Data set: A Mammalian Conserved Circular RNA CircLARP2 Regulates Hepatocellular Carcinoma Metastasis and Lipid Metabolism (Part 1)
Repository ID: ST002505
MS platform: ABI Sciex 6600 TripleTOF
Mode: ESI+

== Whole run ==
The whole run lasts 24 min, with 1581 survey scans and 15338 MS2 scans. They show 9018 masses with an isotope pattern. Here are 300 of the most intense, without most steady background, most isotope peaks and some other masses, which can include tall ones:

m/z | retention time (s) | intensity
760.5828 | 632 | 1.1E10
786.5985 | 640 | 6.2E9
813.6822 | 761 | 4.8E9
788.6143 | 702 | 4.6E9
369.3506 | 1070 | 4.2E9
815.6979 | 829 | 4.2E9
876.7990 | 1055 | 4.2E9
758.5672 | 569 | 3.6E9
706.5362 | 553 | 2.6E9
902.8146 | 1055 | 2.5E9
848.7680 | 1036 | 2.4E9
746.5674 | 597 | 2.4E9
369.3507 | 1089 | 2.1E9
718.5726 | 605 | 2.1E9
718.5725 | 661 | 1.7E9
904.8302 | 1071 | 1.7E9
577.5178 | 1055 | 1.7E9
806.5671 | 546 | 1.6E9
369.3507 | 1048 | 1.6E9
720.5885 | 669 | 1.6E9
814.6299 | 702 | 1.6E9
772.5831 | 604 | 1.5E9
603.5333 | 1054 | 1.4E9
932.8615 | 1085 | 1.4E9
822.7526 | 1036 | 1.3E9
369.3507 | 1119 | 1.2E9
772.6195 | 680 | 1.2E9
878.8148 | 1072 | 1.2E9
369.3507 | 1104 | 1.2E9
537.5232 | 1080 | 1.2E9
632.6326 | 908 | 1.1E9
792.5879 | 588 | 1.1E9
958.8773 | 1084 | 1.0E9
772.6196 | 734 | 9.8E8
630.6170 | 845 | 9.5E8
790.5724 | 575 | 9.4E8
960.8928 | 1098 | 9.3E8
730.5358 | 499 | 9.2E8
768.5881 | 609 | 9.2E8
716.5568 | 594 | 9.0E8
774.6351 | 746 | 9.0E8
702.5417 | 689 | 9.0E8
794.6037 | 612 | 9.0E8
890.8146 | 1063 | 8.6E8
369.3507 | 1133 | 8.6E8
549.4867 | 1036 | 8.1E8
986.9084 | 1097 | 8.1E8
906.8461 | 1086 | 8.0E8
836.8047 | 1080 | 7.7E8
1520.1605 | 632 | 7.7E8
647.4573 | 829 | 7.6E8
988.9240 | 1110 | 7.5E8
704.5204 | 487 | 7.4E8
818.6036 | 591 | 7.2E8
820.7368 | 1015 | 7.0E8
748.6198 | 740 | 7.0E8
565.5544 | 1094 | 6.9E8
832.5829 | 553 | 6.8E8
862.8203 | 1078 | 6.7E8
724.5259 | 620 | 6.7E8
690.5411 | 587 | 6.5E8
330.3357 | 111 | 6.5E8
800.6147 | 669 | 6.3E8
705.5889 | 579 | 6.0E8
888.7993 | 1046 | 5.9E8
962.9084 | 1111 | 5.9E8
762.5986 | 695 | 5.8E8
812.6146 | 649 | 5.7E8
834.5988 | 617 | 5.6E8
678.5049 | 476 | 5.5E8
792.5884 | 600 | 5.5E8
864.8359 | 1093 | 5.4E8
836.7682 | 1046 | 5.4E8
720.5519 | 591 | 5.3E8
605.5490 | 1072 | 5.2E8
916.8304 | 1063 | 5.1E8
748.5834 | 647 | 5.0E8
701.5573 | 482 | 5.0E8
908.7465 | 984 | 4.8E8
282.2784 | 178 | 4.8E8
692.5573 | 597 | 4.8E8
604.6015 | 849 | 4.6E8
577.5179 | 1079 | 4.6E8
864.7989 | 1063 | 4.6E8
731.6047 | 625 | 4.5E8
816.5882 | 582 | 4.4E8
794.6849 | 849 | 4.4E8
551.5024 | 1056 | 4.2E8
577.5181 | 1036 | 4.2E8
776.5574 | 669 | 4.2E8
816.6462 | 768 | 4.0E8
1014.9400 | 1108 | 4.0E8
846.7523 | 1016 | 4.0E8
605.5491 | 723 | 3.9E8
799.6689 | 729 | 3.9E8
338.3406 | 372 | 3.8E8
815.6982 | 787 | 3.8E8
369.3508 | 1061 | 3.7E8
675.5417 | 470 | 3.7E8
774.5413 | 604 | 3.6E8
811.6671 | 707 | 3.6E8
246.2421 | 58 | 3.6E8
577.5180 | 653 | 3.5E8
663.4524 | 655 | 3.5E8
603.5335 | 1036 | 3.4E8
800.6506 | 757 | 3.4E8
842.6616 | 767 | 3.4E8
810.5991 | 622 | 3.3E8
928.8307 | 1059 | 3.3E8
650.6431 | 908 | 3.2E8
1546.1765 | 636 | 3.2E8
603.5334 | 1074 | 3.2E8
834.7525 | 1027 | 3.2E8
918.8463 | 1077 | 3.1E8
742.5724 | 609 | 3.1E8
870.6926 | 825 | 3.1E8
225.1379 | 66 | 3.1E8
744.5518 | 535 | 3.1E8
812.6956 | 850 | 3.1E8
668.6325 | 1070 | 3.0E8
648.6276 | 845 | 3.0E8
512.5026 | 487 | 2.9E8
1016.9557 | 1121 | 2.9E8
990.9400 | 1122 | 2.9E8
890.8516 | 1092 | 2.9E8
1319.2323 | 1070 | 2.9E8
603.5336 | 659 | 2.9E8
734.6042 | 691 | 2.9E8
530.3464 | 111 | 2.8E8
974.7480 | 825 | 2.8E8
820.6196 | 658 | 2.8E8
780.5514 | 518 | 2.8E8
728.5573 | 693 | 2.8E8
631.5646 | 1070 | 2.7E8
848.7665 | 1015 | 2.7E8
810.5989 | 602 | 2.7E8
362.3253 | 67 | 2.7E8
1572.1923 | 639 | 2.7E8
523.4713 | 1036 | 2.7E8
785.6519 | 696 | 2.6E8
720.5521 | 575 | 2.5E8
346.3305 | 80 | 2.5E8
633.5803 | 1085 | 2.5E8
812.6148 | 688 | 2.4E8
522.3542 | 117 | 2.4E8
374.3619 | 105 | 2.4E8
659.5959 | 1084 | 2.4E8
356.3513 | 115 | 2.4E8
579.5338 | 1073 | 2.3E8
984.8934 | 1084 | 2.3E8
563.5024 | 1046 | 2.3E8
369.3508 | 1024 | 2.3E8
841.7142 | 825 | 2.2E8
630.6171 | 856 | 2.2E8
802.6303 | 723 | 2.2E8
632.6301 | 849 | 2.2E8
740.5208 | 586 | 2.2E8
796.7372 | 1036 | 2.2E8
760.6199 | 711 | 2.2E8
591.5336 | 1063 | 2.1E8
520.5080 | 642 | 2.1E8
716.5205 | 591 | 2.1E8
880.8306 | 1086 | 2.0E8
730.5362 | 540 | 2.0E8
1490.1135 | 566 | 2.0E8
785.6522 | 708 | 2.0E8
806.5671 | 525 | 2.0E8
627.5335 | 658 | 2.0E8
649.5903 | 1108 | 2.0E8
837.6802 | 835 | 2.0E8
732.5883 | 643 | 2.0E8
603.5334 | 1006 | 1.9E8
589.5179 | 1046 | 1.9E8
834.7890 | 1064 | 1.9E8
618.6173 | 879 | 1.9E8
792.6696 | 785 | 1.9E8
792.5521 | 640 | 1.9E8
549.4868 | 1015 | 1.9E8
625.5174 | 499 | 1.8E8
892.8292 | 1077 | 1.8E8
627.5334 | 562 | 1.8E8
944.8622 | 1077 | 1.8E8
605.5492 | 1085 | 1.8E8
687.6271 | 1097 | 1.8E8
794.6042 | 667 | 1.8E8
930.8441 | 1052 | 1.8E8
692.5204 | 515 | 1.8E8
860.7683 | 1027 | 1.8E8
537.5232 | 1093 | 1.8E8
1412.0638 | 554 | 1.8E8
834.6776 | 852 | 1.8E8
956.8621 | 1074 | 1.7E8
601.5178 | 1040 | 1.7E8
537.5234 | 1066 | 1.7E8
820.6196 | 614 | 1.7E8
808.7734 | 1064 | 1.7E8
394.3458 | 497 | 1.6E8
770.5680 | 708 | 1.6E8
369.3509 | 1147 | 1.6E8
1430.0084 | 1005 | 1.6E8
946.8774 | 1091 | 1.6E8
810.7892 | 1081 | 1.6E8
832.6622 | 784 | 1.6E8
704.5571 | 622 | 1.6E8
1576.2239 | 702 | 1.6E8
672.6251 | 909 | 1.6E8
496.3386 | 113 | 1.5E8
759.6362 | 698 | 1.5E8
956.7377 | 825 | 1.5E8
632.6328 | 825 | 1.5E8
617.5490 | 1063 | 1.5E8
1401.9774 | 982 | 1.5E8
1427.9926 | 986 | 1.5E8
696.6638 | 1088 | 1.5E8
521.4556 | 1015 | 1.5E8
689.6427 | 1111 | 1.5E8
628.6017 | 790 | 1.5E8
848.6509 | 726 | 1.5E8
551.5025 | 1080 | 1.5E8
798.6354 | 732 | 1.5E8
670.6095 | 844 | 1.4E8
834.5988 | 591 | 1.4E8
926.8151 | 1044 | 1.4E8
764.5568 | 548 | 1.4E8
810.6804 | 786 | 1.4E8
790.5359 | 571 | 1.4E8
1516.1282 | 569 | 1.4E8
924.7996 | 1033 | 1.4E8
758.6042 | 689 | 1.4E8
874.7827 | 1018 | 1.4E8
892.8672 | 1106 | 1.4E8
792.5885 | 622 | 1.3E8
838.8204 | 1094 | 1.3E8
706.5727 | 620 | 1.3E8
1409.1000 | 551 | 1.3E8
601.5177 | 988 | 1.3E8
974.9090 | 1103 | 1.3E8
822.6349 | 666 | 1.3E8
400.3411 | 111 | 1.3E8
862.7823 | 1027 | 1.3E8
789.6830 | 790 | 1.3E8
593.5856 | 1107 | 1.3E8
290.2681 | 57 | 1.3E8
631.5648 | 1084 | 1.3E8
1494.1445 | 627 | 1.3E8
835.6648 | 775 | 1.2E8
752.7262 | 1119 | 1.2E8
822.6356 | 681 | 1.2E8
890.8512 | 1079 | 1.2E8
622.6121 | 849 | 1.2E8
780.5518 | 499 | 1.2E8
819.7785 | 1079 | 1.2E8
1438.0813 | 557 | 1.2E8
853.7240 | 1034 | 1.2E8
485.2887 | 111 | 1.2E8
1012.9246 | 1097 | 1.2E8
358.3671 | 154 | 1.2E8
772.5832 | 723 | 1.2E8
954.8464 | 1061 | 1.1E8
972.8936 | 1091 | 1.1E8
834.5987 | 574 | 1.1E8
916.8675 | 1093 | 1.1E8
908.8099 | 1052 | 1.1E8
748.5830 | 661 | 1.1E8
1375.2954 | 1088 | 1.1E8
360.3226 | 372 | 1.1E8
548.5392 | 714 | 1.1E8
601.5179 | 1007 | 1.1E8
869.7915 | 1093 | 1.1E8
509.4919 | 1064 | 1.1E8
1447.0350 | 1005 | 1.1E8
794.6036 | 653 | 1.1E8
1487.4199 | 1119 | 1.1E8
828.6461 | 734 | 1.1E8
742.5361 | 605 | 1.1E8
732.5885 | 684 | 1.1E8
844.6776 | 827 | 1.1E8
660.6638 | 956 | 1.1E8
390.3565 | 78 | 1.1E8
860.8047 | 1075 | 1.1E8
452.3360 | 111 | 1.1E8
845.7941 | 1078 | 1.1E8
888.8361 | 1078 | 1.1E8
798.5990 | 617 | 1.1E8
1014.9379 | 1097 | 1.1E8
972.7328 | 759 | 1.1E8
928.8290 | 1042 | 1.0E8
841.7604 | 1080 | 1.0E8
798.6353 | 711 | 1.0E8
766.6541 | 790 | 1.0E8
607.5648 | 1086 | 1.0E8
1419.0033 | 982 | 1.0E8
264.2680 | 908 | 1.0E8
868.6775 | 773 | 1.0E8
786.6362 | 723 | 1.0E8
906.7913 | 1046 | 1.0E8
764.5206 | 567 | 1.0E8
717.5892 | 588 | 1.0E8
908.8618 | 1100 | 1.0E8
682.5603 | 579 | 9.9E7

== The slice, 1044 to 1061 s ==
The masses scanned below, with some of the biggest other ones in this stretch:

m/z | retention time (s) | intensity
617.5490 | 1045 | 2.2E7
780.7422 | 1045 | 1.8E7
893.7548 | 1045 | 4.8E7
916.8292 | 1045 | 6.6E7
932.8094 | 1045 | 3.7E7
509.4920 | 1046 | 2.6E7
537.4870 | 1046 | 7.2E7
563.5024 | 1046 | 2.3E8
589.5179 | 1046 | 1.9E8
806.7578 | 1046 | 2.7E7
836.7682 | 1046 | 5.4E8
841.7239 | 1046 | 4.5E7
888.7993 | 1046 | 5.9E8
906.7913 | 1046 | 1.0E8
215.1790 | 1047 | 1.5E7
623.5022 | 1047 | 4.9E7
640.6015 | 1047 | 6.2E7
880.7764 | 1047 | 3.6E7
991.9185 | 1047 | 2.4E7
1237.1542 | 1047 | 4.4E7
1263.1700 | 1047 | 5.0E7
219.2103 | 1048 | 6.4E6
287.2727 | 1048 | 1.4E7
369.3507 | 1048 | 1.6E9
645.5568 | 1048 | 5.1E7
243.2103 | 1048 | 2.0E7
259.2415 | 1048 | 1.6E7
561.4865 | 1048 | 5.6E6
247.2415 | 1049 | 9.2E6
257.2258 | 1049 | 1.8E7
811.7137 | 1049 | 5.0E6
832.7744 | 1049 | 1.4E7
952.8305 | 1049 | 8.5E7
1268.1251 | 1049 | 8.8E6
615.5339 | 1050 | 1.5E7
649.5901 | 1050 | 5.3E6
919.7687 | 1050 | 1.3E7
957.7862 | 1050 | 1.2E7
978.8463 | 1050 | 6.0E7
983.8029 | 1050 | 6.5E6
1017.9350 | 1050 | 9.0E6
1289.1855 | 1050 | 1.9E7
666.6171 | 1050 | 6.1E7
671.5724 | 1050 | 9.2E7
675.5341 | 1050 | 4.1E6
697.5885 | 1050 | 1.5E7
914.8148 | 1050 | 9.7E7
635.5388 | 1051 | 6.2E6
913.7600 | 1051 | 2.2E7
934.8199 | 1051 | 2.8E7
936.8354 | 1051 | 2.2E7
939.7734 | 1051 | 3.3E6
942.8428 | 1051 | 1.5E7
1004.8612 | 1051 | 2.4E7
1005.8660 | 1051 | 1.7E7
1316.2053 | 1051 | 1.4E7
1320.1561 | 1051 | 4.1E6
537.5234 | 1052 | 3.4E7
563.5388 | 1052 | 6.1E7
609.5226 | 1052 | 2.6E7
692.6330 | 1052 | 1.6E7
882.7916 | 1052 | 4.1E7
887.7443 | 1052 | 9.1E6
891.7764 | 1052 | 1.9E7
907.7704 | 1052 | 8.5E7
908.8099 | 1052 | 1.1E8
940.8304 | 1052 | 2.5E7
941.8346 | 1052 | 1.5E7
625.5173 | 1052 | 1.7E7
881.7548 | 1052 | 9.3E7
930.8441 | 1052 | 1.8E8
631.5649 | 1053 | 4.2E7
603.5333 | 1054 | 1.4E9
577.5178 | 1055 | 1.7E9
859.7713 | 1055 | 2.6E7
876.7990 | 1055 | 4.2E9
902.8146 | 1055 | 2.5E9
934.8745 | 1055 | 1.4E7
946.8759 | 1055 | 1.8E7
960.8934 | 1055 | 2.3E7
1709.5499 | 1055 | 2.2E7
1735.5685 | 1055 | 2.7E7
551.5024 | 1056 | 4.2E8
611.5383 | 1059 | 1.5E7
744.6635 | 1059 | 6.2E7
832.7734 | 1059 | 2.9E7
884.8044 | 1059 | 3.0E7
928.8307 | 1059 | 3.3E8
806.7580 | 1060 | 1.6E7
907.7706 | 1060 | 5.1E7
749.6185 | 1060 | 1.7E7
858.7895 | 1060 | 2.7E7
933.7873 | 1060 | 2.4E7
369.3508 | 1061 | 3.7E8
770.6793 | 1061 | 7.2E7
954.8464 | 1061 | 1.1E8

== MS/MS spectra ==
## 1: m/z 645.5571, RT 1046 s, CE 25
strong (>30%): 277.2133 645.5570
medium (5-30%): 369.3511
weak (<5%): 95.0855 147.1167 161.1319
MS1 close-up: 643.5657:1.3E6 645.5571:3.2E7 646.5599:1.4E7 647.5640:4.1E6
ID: A weak lead: CE 16:1, C43H74O2, [M+Na]+. (p = 0.62).
Peaks:
  m/z 645.5570 C43H74NaO2+ precursor
  m/z 369.3511 C27H45+
  m/z 277.2133 C16H30NaO2+
  m/z 161.1319 C12H17+

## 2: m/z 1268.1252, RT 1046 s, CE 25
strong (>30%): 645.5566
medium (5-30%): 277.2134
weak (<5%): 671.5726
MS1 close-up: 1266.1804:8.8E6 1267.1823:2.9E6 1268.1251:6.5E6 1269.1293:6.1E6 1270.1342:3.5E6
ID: Appears at about the same time as scan 1, and the two masses fit one molecule, C43H74O2, as [M+Na]+ there and [2M+Na]+ here. That would make the ion C86H148NaO4+.

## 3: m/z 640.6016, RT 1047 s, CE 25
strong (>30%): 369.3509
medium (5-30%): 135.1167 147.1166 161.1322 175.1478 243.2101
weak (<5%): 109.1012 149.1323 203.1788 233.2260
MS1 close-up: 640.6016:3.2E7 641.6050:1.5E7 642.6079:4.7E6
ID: Elutes with scan 1, and the two masses fit one molecule, C43H74O2, as [M+Na]+ there and [M+NH4]+ here. [M+NH4]+ of CE 16:1, C43H74O2 (rule-based lipid annotation).
Peaks:
  m/z 369.3509 C27H45+
  m/z 243.2101 C18H27+
  m/z 233.2260 C17H29+
  m/z 175.1478 C13H19+
  m/z 161.1322 C12H17+
  m/z 149.1323 C11H17+
  m/z 147.1166 C11H15+
  m/z 135.1167 C10H15+
  m/z 109.1012 C8H13+

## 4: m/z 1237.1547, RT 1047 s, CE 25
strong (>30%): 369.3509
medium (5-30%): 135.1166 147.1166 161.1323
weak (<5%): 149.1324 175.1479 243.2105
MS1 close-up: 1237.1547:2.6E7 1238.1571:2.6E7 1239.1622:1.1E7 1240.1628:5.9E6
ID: Low-mass fragments fit 161.1323 C12H17+, 147.1166 C11H15+, 135.1166 C10H15+.

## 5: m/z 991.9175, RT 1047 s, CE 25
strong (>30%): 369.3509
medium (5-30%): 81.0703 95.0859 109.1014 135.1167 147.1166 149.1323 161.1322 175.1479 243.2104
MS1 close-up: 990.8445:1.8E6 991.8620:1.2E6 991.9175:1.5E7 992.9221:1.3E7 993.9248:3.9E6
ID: Low-mass fragments fit 161.1322 C12H17+, 149.1323 C11H17+, 147.1166 C11H15+, 135.1167 C10H15+, 109.1014 C8H13+, 95.0859 C7H11+, 81.0703 C6H9+.

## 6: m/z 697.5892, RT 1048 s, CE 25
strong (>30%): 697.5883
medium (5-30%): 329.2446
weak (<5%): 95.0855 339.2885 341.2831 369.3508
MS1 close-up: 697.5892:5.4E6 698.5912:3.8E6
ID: Likely formula C47H78O2 ([M+Na]+, ion C47H78NaO2+). (p = 0.94). Likely class: Steroids and steroid derivatives.
Peaks:
  m/z 697.5883 C47H78NaO2+ precursor
  m/z 329.2446 C20H34NaO2+

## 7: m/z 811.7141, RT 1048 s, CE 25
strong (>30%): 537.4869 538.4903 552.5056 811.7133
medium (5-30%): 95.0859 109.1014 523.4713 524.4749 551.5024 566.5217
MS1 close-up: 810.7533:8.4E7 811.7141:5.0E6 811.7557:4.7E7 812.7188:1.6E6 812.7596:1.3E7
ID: The ion is C51H96NaO5+. This ion alone may not settle the call. The spectrum may be mixed.

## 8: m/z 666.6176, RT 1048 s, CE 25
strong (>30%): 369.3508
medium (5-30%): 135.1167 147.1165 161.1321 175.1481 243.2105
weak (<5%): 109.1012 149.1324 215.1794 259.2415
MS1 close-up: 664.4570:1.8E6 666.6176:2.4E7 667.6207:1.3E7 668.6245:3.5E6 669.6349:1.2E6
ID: Lipid: CE 18:2 (C45H76O2, [M+NH4]+).
Peaks:
  m/z 369.3508 C27H45+
  m/z 259.2415 C19H31+
  m/z 243.2105 C18H27+
  m/z 175.1481 C13H19+
  m/z 161.1321 C12H17+
  m/z 149.1324 C11H17+
  m/z 147.1165 C11H15+
  m/z 135.1167 C10H15+
  m/z 109.1012 C8H13+

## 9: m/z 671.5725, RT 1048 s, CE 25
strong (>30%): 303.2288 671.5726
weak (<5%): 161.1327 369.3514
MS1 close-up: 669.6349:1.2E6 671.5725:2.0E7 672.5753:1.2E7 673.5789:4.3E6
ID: Comes out with scan 8, and the two masses fit one molecule, C45H76O2, as [M+NH4]+ there and [M+Na]+ here. A weak lead: CE 18:2, C45H76O2, [M+Na]+. (p = 0.58).
Peaks:
  m/z 671.5726 C45H76NaO2+ precursor
  m/z 369.3514 C27H45+
  m/z 303.2288 C18H32NaO2+

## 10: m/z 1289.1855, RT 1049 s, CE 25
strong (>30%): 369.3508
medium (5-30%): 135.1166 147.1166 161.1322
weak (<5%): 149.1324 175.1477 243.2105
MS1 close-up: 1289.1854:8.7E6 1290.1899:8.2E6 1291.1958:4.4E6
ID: Low-mass fragments fit 161.1322 C12H17+, 147.1166 C11H15+, 135.1166 C10H15+.

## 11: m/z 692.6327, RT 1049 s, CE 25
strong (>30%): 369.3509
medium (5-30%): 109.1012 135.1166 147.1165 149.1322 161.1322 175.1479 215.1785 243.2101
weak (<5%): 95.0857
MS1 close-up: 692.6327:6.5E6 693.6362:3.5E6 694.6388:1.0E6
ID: Elutes with scan 6, and together they fit one molecule, C47H78O2, as [M+Na]+ there and [M+NH4]+ here. [M+NH4]+ of CE 20:3, C47H78O2 (rule-based lipid annotation).
Peaks:
  m/z 369.3509 C27H45+
  m/z 243.2101 C18H27+
  m/z 175.1479 C13H19+
  m/z 161.1322 C12H17+
  m/z 149.1322 C11H17+
  m/z 147.1165 C11H15+
  m/z 135.1166 C10H15+
  m/z 109.1012 C8H13+
  m/z 95.0857 C7H11+

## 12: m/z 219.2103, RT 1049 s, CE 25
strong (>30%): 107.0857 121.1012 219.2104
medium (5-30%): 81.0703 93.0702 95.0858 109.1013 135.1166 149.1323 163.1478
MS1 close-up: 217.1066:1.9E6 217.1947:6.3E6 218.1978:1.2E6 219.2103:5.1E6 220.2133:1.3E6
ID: The ion is C16H27+. (p = 1.00).
Peaks:
  m/z 219.2104 C16H27+ precursor
  m/z 163.1478 C12H19+ (loss of C4H8)
  m/z 149.1323 C11H17+ (loss of C5H10)
  m/z 135.1166 C10H15+ (loss of C6H12)
  m/z 121.1012 C9H13+ (loss of C7H14)
  m/z 109.1013 C8H13+ (loss of C8H14)
  m/z 107.0857 C8H11+ (loss of C8H16)
  m/z 95.0858 C7H11+ (loss of C9H16)
  m/z 93.0702 C7H9+ (loss of C9H18)
  m/z 81.0703 C6H9+ (loss of C10H18)

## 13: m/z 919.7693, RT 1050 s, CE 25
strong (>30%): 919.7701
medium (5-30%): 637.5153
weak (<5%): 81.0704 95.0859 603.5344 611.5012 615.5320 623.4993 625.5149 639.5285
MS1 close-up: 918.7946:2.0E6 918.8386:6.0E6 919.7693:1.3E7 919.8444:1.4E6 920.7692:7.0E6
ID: Ion formula probably C58H104NaO6+.
Peaks:
  m/z 919.7701 C58H104NaO6+ precursor
  m/z 637.5153 C40H70NaO4+
  m/z 615.5320 C38H72NaO4+
  m/z 611.5012 C38H68NaO4+
  m/z 95.0859 C7H11+
  m/z 81.0704 C6H9+

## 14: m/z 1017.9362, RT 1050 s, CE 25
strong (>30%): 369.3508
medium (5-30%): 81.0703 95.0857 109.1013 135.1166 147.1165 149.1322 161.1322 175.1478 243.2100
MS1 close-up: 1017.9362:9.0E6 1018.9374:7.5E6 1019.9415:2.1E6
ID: Low-mass fragments fit 161.1322 C12H17+, 149.1322 C11H17+, 147.1165 C11H15+, 135.1166 C10H15+, 109.1013 C8H13+, 95.0857 C7H11+, 81.0703 C6H9+.

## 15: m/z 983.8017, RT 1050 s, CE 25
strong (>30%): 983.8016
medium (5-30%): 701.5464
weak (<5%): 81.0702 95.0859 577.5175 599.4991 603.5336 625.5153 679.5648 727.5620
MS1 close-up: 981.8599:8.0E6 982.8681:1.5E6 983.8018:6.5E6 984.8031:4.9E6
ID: Ion formula probably C63H108NaO6+.
Peaks:
  m/z 983.8016 C63H108NaO6+ precursor
  m/z 727.5620 C47H76NaO4+
  m/z 701.5464 C45H74NaO4+
  m/z 625.5153 C39H70NaO4+
  m/z 577.5175 C35H70NaO4+
  m/z 95.0859 C7H11+
  m/z 81.0702 C6H9+

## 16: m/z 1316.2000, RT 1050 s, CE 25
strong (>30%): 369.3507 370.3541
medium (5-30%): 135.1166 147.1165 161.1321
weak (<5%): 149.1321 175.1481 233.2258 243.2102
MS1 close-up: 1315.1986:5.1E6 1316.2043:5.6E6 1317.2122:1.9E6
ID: Low-mass fragments fit 161.1321 C12H17+, 147.1165 C11H15+, 135.1166 C10H15+.

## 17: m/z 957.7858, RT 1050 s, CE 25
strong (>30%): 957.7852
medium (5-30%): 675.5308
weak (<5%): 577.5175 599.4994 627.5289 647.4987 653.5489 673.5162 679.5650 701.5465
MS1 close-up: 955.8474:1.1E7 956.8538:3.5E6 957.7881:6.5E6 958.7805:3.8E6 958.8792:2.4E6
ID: Likely formula C61H106O6 ([M+Na]+, ion C61H106NaO6+). (p = 0.93).
Peaks:
  m/z 957.7852 C61H106NaO6+ precursor
  m/z 701.5465 C45H74NaO4+
  m/z 675.5308 C43H72NaO4+
  m/z 673.5162 C43H70NaO4+
  m/z 577.5175 C35H70NaO4+

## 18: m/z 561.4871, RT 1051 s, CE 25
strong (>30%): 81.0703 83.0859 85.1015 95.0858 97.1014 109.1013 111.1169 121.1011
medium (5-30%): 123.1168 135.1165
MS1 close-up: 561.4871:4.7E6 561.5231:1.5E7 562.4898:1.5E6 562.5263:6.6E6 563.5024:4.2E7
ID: Ion formula probably C36H65O4+. The spectrum may be mixed.
Peaks:
  m/z 135.1165 C10H15+
  m/z 123.1168 C9H15+
  m/z 121.1011 C9H13+
  m/z 111.1169 C8H15+
  m/z 109.1013 C8H13+
  m/z 97.1014 C7H13+
  m/z 95.0858 C7H11+
  m/z 85.1015 C6H13+
  m/z 83.0859 C6H11+
  m/z 81.0703 C6H9+

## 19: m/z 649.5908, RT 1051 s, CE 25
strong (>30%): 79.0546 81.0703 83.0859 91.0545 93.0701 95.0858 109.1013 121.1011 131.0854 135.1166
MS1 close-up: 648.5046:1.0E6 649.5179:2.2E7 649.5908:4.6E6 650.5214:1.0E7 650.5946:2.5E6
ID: Ion formula probably C45H77O2+. The call may need more than this one scan. (p = 0.78) The spectrum may be mixed.
Peaks:
  m/z 135.1166 C10H15+
  m/z 131.0854 C10H11+
  m/z 121.1011 C9H13+
  m/z 109.1013 C8H13+
  m/z 95.0858 C7H11+
  m/z 93.0701 C7H9+
  m/z 91.0545 C7H7+
  m/z 83.0859 C6H11+
  m/z 81.0703 C6H9+
  m/z 79.0546 C6H7+

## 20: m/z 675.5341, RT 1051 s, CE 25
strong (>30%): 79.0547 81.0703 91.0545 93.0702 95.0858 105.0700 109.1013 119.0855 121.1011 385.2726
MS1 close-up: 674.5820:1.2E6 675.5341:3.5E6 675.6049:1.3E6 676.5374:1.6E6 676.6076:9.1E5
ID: Low-mass fragments fit 121.1011 C9H13+, 119.0855 C9H11+, 109.1013 C8H13+, 105.0700 C8H9+, 95.0858 C7H11+, 93.0702 C7H9+, 91.0545 C7H7+, 81.0703 C6H9+, 79.0547 C6H7+.

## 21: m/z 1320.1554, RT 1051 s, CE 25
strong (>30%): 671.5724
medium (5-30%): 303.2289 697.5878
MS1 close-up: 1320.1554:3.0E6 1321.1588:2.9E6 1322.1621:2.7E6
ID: Appears at about the same time as scan 8, and the two masses fit one molecule, C45H76O2, as [M+NH4]+ there and [2M+Na]+ here. That would make the ion C90H152NaO4+.

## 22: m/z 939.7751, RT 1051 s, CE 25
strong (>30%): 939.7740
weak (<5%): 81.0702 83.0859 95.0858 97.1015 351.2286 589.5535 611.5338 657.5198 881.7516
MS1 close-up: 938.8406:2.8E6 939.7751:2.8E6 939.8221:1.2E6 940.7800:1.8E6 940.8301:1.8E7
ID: Ion formula probably C61H104NaO5+. This ion alone may not settle the call. (p = 0.69).
Peaks:
  m/z 939.7740 C61H104NaO5+ precursor
  m/z 589.5535 C37H74NaO3+
  m/z 97.1015 C7H13+
  m/z 95.0858 C7H11+
  m/z 83.0859 C6H11+
  m/z 81.0702 C6H9+

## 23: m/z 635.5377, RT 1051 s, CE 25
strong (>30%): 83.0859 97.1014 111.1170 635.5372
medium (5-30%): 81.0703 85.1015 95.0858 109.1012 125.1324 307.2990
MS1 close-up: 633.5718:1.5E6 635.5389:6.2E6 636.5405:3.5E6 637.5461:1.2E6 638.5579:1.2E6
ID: Ion formula probably C43H71O3+.
Peaks:
  m/z 635.5372 C43H71O3+ precursor
  m/z 307.2990 C21H39O+
  m/z 125.1324 C9H17+
  m/z 111.1170 C8H15+
  m/z 109.1012 C8H13+
  m/z 97.1014 C7H13+
  m/z 95.0858 C7H11+
  m/z 85.1015 C6H13+
  m/z 83.0859 C6H11+
  m/z 81.0703 C6H9+

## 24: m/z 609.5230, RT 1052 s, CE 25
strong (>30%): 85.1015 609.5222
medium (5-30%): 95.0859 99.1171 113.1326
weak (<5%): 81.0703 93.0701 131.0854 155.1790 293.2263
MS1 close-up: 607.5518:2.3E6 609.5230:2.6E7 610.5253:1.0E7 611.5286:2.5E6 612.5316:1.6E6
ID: Ion formula probably C41H69O3+. This ion alone may not settle the call. (p = 0.79).
Peaks:
  m/z 609.5222 C41H69O3+ precursor
  m/z 293.2263 C22H29+
  m/z 155.1790 C11H23+
  m/z 131.0854 C10H11+
  m/z 113.1326 C8H17+
  m/z 99.1171 C7H15+
  m/z 95.0859 C7H11+
  m/z 93.0701 C7H9+
  m/z 85.1015 C6H13+
  m/z 81.0703 C6H9+

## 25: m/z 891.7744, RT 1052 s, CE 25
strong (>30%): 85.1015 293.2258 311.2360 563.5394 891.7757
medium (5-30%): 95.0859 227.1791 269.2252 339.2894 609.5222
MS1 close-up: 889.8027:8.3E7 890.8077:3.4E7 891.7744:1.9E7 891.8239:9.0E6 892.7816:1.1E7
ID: Low-mass fragments fit 95.0859 C7H11+, 85.1015 C6H13+.

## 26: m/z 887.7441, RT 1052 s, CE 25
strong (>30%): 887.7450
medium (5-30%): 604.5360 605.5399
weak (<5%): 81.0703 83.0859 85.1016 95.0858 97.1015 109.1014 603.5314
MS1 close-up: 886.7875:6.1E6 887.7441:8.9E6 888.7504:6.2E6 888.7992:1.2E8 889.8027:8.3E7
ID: Ion formula probably C57H100NaO5+. This ion alone may not settle the call.

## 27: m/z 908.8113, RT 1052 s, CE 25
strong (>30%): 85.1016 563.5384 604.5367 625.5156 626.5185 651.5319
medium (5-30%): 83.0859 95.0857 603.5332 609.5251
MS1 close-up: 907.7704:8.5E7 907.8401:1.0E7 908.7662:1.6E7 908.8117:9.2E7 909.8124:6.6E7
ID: Low-mass fragments fit 95.0857 C7H11+, 85.1016 C6H13+, 83.0859 C6H11+.

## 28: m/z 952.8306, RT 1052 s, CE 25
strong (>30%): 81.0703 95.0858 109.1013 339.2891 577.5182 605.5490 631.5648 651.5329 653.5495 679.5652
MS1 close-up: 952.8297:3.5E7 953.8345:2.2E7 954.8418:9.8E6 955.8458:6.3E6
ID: Appears at about the same time as scan 17, and together they fit one molecule, C61H106O6, as [M+Na]+ there and [M+NH4]+ here. The ion is then C61H110NO6+.
Peaks:
  m/z 679.5652 C45H75O4+
  m/z 653.5495 C43H73O4+
  m/z 631.5648 C41H75O4+
  m/z 605.5490 C39H73O4+
  m/z 577.5182 C37H69O4+
  m/z 339.2891 C21H39O3+
  m/z 109.1013 C8H13+
  m/z 95.0858 C7H11+
  m/z 81.0703 C6H9+

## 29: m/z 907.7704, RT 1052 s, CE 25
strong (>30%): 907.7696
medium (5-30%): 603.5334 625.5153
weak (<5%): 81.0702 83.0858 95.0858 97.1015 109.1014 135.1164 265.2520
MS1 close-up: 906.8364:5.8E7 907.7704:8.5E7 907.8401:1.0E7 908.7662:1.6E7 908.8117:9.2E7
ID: Level 3: C57H104O6 | [M+Na]+ | TG 54:3 or isomer.
Peaks:
  m/z 907.7696 C57H104NaO6+ precursor
  m/z 625.5153 C39H70NaO4+
  m/z 265.2520 C18H33O+
  m/z 135.1164 C10H15+
  m/z 109.1014 C8H13+
  m/z 97.1015 C7H13+
  m/z 95.0858 C7H11+
  m/z 83.0858 C6H11+
  m/z 81.0702 C6H9+

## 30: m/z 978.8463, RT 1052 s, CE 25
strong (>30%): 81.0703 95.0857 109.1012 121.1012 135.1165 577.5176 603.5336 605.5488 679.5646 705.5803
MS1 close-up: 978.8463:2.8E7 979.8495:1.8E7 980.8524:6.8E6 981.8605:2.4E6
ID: The ion is C63H112NO6+. (p = 0.99).
Peaks:
  m/z 705.5803 C47H77O4+
  m/z 679.5646 C45H75O4+
  m/z 603.5336 C39H71O4+
  m/z 577.5176 C37H69O4+
  m/z 135.1165 C10H15+
  m/z 121.1012 C9H13+
  m/z 109.1012 C8H13+
  m/z 95.0857 C7H11+
  m/z 81.0703 C6H9+

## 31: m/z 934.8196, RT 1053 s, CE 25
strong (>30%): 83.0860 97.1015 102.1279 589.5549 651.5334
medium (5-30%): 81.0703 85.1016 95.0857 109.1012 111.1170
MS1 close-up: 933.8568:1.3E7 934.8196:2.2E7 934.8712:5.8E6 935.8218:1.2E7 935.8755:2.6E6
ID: The ion is C61H108NO5+. (p = 0.98).
Peaks:
  m/z 651.5334 C43H71O4+
  m/z 589.5549 C39H73O3+
  m/z 111.1170 C8H15+
  m/z 109.1012 C8H13+
  m/z 97.1015 C7H13+
  m/z 95.0857 C7H11+
  m/z 85.1016 C6H13+
  m/z 83.0860 C6H11+
  m/z 81.0703 C6H9+

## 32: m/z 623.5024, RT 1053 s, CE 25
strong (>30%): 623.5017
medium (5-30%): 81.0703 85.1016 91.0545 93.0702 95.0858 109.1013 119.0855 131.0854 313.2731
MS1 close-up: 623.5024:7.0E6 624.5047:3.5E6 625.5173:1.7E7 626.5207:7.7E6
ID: Likely formula C41H68O5 ([M+H-H2O]+, ion C41H67O4+). (p = 0.94).
Peaks:
  m/z 623.5017 C41H67O4+ precursor
  m/z 313.2731 C19H37O3+
  m/z 131.0854 C10H11+
  m/z 119.0855 C9H11+
  m/z 109.1013 C8H13+
  m/z 95.0858 C7H11+
  m/z 93.0702 C7H9+
  m/z 91.0545 C7H7+
  m/z 85.1016 C6H13+
  m/z 81.0703 C6H9+

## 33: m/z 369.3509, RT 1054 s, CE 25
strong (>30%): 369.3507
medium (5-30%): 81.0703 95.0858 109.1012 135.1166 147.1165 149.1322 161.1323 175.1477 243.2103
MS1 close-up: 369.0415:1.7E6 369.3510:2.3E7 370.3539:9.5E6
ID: The ion is C27H45+. (p = 1.00).
Peaks:
  m/z 369.3507 C27H45+ precursor
  m/z 243.2103 C18H27+ (loss of C9H18)
  m/z 175.1477 C13H19+ (loss of C14H26)
  m/z 161.1323 C12H17+
  m/z 149.1322 C11H17+
  m/z 147.1165 C11H15+
  m/z 135.1166 C10H15+
  m/z 109.1012 C8H13+
  m/z 95.0858 C7H11+
  m/z 81.0703 C6H9+

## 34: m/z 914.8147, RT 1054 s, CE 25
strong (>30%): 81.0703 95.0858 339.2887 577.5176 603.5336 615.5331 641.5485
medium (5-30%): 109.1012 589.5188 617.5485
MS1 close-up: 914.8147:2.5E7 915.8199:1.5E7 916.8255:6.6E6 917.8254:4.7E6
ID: [M+NH4]+ of TG 55:4, C58H104O6 (rule-based lipid annotation).
Peaks:
  m/z 603.5336 C39H71O4+
  m/z 589.5188 C38H69O4+
  m/z 577.5176 C37H69O4+
  m/z 339.2887 C21H39O3+
  m/z 109.1012 C8H13+
  m/z 95.0858 C7H11+
  m/z 81.0703 C6H9+

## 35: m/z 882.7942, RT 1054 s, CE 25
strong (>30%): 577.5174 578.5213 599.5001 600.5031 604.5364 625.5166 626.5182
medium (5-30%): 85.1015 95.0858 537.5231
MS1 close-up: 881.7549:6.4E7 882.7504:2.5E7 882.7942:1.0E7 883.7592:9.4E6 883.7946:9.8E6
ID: Low-mass fragments fit 95.0858 C7H11+, 85.1015 C6H13+. The spectrum may be mixed.

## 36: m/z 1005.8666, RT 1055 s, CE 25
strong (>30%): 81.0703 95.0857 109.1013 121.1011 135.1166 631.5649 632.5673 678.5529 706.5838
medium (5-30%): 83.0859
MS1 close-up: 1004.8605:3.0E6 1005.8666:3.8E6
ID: The ion is C65H114NO6+. (p = 0.94) Likely class: Glycerolipids. The selected precursor is its M+1 isotope peak.

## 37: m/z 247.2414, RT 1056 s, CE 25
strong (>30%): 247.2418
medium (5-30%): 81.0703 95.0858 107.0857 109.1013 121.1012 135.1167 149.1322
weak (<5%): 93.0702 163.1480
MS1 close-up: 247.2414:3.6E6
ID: The ion is C18H31+. Possibly formed in the source. (p = 1.00).
Peaks:
  m/z 247.2418 C18H31+ precursor
  m/z 163.1480 C12H19+ (loss of C6H12)
  m/z 149.1322 C11H17+ (loss of C7H14)
  m/z 135.1167 C10H15+ (loss of C8H16)
  m/z 121.1012 C9H13+ (loss of C9H18)
  m/z 109.1013 C8H13+ (loss of C10H18)
  m/z 107.0857 C8H11+ (loss of C10H20)
  m/z 95.0858 C7H11+ (loss of C11H20)
  m/z 93.0702 C7H9+ (loss of C11H22)
  m/z 81.0703 C6H9+ (loss of C12H22)

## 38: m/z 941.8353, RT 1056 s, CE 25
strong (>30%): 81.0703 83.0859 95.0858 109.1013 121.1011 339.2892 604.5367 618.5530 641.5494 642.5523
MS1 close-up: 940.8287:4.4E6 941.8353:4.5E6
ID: The ion is C60H110NO6+. The selected precursor is its M+1 isotope peak. (p = 0.94)

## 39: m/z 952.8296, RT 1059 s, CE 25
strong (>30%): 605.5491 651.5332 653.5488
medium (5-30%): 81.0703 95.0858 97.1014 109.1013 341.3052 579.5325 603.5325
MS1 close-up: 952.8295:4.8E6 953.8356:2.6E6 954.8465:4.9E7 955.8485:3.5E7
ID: Appears at about the same time as scan 17, and together they fit one molecule, C61H106O6, as [M+Na]+ there and [M+NH4]+ here. The ion is then C61H110NO6+.
Peaks:
  m/z 653.5488 C43H73O4+
  m/z 651.5332 C43H71O4+
  m/z 605.5491 C39H73O4+
  m/z 341.3052 C21H41O3+
  m/z 109.1013 C8H13+
  m/z 97.1014 C7H13+
  m/z 95.0858 C7H11+
  m/z 81.0703 C6H9+

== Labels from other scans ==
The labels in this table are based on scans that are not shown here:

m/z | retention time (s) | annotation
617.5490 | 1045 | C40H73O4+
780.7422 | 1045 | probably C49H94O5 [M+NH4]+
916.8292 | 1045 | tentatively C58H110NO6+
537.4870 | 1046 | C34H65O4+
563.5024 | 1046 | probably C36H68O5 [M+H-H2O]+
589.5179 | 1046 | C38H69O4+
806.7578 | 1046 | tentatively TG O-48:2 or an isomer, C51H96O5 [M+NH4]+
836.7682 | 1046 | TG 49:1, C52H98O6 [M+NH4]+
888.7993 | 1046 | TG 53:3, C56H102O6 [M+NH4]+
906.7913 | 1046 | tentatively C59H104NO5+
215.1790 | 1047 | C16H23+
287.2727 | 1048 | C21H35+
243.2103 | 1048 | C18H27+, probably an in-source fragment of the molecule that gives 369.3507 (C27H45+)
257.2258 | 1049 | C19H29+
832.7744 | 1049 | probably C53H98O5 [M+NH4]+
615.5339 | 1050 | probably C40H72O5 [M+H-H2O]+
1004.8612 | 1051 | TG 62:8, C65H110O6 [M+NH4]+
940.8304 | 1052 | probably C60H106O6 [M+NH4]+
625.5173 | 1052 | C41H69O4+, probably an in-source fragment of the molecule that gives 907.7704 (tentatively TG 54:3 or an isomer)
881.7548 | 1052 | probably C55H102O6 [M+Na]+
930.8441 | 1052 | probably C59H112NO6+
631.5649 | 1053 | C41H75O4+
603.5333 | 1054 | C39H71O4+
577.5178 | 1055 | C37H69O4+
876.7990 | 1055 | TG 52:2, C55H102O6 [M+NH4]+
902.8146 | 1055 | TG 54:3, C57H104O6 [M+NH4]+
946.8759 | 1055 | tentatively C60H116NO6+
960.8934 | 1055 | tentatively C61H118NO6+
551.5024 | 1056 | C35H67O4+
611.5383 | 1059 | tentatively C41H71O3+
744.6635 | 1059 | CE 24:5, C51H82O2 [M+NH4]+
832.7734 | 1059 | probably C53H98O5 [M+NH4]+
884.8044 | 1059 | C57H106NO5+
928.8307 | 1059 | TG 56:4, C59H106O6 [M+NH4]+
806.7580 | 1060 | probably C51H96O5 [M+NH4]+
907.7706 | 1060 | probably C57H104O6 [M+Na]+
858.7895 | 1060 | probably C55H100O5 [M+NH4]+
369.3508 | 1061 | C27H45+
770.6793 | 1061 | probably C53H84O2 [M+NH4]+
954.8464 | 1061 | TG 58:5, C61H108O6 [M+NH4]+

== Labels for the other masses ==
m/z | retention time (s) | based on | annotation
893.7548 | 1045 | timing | probably [M+Na]+ of the molecule that gives 888.7993 (TG 53:3)
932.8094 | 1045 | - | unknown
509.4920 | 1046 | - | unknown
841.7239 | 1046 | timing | probably [M+Na]+ of the molecule that gives 836.7682 (TG 49:1)
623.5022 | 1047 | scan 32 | probably C41H68O5 [M+H-H2O]+
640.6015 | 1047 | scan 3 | CE 16:1, C43H74O2 [M+NH4]+
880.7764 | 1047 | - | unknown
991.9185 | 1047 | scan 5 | unknown
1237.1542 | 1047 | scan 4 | unknown
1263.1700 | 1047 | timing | probably [2M+NH4]+ of the molecule that gives 640.6015 (CE 16:1)
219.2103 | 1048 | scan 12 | C16H27+
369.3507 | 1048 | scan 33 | C27H45+
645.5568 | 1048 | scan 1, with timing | probably [M+Na]+ of the molecule that gives 640.6015 (CE 16:1)
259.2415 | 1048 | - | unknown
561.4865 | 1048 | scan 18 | tentatively C36H65O4+ (the spectrum may be mixed)
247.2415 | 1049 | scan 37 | C18H31+
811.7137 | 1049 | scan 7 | probably C51H96NaO5+ (the spectrum may be mixed)
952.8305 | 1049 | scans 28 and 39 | probably C61H106O6 [M+NH4]+
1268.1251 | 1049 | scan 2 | tentatively C86H148NaO4+ (the spectrum may be mixed)
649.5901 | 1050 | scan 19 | tentatively C45H77O2+ (the spectrum may be mixed)
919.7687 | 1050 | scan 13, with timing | probably [M+Na]+ of the molecule that gives 914.8148 (TG 55:4)
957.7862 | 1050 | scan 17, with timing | probably [M+Na]+ of the molecule that gives 952.8305 (C61H106O6)
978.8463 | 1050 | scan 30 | C63H112NO6+
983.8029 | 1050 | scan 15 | tentatively C63H108NaO6+
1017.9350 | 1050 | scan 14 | unknown
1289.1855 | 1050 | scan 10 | unknown
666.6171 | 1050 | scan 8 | CE 18:2, C45H76O2 [M+NH4]+
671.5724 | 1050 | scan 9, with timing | probably [M+Na]+ of the molecule that gives 666.6171 (CE 18:2)
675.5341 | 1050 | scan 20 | unknown
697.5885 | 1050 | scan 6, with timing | probably [M+Na]+ of the molecule that gives 692.6330 (CE 20:3)
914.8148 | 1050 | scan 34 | TG 55:4, C58H104O6 [M+NH4]+
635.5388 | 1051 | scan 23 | tentatively C43H71O3+
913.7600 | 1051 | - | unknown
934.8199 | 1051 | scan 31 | C61H108NO5+
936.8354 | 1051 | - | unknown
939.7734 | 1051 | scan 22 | tentatively C61H104NaO5+
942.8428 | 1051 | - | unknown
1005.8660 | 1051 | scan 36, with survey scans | probably an isotope peak of 1004.8612
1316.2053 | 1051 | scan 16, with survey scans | probably an isotope peak of 1315.2008
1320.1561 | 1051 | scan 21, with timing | probably [2M+Na]+ of the molecule that gives 666.6171 (CE 18:2)
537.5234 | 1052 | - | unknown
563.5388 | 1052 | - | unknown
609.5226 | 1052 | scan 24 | tentatively C41H69O3+
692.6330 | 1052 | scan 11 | CE 20:3, C47H78O2 [M+NH4]+
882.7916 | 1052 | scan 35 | unknown
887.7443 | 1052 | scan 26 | tentatively C57H100NaO5+
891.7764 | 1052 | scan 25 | unknown
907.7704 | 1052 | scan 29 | tentatively TG 54:3 or an isomer, C57H104O6 [M+Na]+
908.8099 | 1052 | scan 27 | unknown
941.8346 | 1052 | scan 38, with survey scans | probably an isotope peak of 940.8304
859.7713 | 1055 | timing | probably [M+H]+ of the molecule that gives 876.7990 (TG 52:2)
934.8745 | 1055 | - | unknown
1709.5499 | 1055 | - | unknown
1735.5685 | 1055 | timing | probably [2M+NH4]+ of the molecule that gives 876.7990 (TG 52:2)
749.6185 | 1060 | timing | probably [M+Na]+ of the molecule that gives 744.6635 (CE 24:5)
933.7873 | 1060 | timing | probably [M+Na]+ of the molecule that gives 928.8307 (TG 56:4)

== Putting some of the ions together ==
- At 1046 s, 2 masses probably come from one molecule, TG 53:3 (C56H102O6): 888.7993 [M+NH4]+ and 893.7548 [M+Na]+.
- At 1046 s, 2 masses probably come from one molecule, TG 49:1 (C52H98O6): 836.7682 [M+NH4]+ and 841.7239 [M+Na]+.
- At 1047 s, 3 masses probably come from one molecule, CE 16:1 (C43H74O2): 640.6015 [M+NH4]+, 645.5568 [M+Na]+ and 1263.1700 [2M+NH4]+.
- At 1049 s, 2 masses probably come from one molecule, C61H106O6: 952.8305 [M+NH4]+ and 957.7862 [M+Na]+.
- At 1050 s, 2 masses probably come from one molecule, TG 55:4 (C58H104O6): 914.8148 [M+NH4]+ and 919.7687 [M+Na]+.
- At 1050 s, 3 masses probably come from one molecule, CE 18:2 (C45H76O2): 666.6171 [M+NH4]+, 671.5724 [M+Na]+ and 1320.1561 [2M+Na]+.
- At 1052 s, 2 masses probably come from one molecule, CE 20:3 (C47H78O2): 692.6330 [M+NH4]+ and 697.5885 [M+Na]+.
- At 1052 s, 2 masses probably come from one molecule, tentatively TG 54:3 or an isomer (C57H104O6): 907.7704 [M+Na]+ and 625.5173 fragment.
- At 1055 s, 3 masses probably come from one molecule, TG 52:2 (C55H102O6): 876.7990 [M+NH4]+, 859.7713 [M+H]+ and 1735.5685 [2M+NH4]+.
- At 1059 s, 2 masses probably come from one molecule, TG 56:4 (C59H106O6): 928.8307 [M+NH4]+ and 933.7873 [M+Na]+.
- At 1059 s, 2 masses probably come from one molecule, CE 24:5 (C51H82O2): 744.6635 [M+NH4]+ and 749.6185 [M+Na]+.